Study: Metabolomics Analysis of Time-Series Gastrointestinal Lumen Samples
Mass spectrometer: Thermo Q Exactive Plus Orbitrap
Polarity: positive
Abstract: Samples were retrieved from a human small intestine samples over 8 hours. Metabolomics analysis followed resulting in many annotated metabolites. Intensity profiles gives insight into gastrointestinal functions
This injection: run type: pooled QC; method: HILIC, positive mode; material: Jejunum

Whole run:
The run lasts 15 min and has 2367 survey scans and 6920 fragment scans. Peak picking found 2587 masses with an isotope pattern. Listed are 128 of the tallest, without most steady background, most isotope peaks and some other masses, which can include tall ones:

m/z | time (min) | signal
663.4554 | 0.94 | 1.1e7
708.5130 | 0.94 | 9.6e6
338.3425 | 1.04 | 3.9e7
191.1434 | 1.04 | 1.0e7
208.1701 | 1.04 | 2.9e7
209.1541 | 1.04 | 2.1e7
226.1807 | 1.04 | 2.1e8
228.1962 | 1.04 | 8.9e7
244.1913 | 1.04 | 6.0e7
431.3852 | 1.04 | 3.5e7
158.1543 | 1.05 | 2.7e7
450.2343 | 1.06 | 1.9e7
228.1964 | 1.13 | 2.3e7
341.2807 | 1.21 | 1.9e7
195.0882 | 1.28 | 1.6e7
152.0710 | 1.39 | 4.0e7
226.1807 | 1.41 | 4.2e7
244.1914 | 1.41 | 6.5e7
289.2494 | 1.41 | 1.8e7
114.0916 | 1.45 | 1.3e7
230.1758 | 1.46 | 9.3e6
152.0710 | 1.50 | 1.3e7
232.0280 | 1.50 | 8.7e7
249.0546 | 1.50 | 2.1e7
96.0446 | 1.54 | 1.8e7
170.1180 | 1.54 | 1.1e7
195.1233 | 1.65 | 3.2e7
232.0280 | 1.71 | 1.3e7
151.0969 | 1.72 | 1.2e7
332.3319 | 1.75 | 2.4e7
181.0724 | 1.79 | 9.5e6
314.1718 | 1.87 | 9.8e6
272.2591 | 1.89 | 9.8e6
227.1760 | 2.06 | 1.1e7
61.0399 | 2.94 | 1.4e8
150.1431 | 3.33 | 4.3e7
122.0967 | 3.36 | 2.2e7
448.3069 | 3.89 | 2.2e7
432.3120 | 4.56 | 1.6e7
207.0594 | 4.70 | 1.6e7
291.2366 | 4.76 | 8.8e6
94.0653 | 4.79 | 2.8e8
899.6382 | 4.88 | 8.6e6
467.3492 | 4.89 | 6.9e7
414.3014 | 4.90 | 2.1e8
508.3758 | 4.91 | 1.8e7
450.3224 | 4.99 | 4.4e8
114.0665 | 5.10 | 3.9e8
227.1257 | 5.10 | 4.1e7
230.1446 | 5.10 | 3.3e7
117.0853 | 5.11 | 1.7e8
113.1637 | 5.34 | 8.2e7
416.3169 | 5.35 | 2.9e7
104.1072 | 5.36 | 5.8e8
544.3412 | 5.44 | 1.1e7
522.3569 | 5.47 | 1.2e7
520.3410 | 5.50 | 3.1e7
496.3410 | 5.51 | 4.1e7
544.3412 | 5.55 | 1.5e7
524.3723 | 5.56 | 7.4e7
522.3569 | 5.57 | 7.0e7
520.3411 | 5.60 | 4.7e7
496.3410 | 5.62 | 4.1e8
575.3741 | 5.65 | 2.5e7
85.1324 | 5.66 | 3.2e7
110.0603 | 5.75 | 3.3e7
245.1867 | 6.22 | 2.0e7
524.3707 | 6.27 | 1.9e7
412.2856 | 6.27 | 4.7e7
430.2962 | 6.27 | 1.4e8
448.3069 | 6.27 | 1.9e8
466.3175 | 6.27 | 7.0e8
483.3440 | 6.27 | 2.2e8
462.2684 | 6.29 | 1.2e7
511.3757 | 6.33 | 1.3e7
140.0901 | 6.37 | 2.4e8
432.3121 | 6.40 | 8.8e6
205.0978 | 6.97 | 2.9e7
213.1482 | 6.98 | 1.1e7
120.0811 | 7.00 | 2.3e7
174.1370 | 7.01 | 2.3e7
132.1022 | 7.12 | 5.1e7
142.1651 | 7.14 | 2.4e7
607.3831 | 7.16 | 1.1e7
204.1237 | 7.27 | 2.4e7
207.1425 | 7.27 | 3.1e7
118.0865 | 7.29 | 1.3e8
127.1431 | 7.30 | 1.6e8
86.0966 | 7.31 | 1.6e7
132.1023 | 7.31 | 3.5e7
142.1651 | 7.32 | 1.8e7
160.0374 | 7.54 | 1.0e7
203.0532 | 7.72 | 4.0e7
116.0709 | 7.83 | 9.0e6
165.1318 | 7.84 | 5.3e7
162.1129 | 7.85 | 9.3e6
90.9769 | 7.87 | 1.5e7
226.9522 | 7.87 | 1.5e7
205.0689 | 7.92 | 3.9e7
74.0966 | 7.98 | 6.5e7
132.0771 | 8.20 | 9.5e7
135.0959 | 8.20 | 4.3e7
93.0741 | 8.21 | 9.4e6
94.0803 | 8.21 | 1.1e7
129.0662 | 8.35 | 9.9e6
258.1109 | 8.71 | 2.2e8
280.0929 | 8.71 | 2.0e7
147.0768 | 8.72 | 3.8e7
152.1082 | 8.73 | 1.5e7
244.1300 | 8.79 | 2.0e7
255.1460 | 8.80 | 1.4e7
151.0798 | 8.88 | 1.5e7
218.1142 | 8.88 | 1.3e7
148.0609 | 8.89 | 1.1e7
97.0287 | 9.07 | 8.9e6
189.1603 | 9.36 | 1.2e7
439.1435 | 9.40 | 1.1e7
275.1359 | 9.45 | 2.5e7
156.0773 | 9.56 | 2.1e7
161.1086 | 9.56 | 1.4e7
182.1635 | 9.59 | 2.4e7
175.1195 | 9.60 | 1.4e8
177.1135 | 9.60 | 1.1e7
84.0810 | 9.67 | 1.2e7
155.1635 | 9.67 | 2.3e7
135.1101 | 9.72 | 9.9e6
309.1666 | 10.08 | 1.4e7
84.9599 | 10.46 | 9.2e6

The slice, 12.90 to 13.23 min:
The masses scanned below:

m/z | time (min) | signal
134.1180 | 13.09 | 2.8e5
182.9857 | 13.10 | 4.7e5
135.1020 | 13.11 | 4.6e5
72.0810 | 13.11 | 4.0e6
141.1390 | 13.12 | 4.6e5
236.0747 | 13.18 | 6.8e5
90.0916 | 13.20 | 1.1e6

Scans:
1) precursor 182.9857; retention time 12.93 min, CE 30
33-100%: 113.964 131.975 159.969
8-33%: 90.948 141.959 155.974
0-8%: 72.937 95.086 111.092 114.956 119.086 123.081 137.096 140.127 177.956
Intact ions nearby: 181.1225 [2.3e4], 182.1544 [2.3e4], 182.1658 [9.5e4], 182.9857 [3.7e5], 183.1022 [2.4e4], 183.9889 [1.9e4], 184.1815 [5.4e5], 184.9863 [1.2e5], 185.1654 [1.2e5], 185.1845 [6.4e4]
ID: Reads as inorganic or metal-containing ion. Confidence 0.80.

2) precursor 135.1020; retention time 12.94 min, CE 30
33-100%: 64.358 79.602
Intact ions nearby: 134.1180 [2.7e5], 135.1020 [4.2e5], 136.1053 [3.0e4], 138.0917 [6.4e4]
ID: Ion formula C6H15O3+; adduct and structure open. This scan alone may not settle the call. Much of the strong signal is not assigned to this ion.

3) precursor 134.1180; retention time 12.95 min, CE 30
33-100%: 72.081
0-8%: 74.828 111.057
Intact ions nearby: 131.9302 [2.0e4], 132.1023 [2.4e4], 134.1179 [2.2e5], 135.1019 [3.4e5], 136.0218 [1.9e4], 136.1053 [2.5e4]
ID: Likely formula C6H15NO2 ([M+H]+, ion C6H16NO2+). This scan alone may not settle the call. Confidence 0.84.
Candidates for C6H15NO2 [M+H]+, with the chance of each: 2-(2-(Dimethylamino)ethoxy)ethanol, CN(C)CCOCCO: 10% | something else: 90%
Peak formulas, by exact mass: 72.081 = C4H10N+ loss of C2H6O2

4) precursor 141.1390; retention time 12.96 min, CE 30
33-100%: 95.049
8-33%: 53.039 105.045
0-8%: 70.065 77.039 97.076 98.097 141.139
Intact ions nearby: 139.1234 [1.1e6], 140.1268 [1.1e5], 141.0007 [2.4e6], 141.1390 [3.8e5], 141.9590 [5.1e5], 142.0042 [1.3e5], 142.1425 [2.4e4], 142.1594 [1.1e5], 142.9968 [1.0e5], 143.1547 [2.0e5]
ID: Likely formula C8H16N2 ([M+H]+, ion C8H17N2+). Much of the strong signal is not assigned to this ion. The spectrum may be mixed.

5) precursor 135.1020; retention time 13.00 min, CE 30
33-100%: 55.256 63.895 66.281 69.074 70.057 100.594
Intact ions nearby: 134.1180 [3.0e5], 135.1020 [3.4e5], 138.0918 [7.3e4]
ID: Ion formula probably C6H15O3+. Much of the strong signal is not assigned to this ion.

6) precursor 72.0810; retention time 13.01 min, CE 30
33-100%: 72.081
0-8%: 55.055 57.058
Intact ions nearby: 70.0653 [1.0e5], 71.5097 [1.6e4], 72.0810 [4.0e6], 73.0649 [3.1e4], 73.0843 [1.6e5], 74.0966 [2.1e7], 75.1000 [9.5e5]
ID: Ion formula C4H10N+; adduct and structure open. Confidence 1.00.
Peak formulas, by exact mass: 55.055 = C4H7+ loss of NH3 | 72.081 = precursor

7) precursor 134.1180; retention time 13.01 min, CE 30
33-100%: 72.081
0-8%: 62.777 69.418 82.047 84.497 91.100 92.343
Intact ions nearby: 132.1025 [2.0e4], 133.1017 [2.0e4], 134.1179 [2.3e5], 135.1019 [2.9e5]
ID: Likely formula C6H15NO2 ([M+H]+, ion C6H16NO2+). Confidence 0.89.
Candidates for C6H15NO2 [M+H]+, with the chance of each: 2-(2-(Dimethylamino)ethoxy)ethanol, CN(C)CCOCCO: 17% | something else: 83%
Peak formulas, by exact mass: 72.081 = C4H10N+ loss of C2H6O2

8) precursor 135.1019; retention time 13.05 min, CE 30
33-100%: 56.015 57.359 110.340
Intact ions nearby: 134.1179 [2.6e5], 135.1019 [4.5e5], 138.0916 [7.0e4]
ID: Ion formula C6H15O3+; adduct and structure open. This scan alone may not settle the call. Much of the strong signal is not assigned to this ion.

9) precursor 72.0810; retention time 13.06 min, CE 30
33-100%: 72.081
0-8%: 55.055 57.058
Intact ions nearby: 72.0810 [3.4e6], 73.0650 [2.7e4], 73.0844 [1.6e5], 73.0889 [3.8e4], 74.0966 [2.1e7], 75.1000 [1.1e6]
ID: Ion formula C4H10N+; adduct and structure open. Confidence 1.00.
Peak formulas, by exact mass: 55.055 = C4H7+ loss of NH3 | 72.081 = precursor

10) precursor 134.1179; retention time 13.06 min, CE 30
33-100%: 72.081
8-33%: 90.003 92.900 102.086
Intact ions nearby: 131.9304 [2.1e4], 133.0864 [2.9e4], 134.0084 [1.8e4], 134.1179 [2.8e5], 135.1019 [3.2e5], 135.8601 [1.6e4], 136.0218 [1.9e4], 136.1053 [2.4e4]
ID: Likely formula C6H15NO2 ([M+H]+, ion C6H16NO2+). Confidence 0.89.
Peak formulas, by exact mass: 72.081 = C4H10N+ loss of C2H6O2

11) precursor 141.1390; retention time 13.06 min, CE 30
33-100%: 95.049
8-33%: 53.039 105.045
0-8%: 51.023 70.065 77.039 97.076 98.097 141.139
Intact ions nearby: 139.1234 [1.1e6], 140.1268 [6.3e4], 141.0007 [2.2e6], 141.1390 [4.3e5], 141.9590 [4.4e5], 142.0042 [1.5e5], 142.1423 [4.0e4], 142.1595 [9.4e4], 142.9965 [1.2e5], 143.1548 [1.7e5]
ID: Likely formula C8H16N2 ([M+H]+, ion C8H17N2+). Much of the strong signal is not assigned to this ion. The spectrum may be mixed.

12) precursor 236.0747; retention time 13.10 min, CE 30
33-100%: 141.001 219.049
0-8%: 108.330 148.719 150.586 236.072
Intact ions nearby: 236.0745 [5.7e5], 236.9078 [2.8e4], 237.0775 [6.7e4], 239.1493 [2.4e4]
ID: Diphenylsulfone, O=S(=O)(c1ccccc1)c1ccccc1; C12H10O2S, [M+NH4]+. No standard was run. Confidence 0.95. Class: Benzene and substituted derivatives.
Candidates for C12H10O2S [M+NH4]+, with the chance of each: Diphenylsulfone, O=S(=O)(c1ccccc1)c1ccccc1: 95% | something else: 5%
Peak formulas, by exact mass: 141.001 = C6H5O2S+ loss of C6H9N | 219.049 = C12H11O2S+ loss of NH3

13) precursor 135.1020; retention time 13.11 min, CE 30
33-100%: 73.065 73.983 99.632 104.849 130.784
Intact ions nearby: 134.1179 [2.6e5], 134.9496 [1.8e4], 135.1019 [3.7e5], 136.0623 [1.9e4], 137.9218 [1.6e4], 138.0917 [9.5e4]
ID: Likely formula C6H14O3 ([M+H]+, ion C6H15O3+). Much of the strong signal is not assigned to this ion.

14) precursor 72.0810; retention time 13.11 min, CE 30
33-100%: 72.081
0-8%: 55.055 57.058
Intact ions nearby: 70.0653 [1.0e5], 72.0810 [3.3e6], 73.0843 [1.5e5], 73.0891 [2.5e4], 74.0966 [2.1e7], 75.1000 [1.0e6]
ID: Ion formula C4H10N+; adduct and structure open. Confidence 1.00.
Peak formulas, by exact mass: 55.055 = C4H7+ loss of NH3 | 72.081 = precursor

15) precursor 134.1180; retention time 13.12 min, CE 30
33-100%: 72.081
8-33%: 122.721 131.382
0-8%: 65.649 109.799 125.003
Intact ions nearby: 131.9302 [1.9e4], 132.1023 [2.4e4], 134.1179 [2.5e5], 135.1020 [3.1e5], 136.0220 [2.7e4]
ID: Likely formula C6H15NO2 ([M+H]+, ion C6H16NO2+). Confidence 0.89.
Peak formulas, by exact mass: 72.081 = C4H10N+ loss of C2H6O2

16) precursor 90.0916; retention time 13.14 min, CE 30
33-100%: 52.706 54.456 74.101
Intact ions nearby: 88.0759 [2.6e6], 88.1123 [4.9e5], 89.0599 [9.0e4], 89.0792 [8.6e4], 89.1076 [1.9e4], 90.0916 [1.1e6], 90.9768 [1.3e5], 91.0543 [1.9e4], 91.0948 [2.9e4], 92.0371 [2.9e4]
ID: Ion formula probably C4H12NO+. This scan alone may not settle the call. Much of the strong signal is not assigned to this ion.

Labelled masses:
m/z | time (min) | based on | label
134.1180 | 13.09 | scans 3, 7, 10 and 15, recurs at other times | probably C6H15NO2 [M+H]+ (perhaps background, or a peak's tail)
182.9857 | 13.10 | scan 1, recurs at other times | probably an inorganic or metal-containing ion (perhaps background, or a peak's tail)
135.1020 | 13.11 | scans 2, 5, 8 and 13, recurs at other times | probably C6H14O3 [M+H]+ (the spectrum may be mixed) (perhaps background, or a peak's tail)
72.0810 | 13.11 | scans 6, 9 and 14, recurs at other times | C4H10N+ (perhaps background, or a peak's tail)
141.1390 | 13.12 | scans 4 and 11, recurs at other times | probably C8H16N2 [M+H]+ (the spectrum may be mixed) (perhaps background, or a peak's tail)
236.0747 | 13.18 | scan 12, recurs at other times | Diphenylsulfone, C12H10O2S [M+NH4]+, usually a lab contaminant (perhaps background, or a peak's tail)
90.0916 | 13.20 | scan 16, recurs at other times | tentatively C4H12NO+ (the spectrum may be mixed) (perhaps background, or a peak's tail)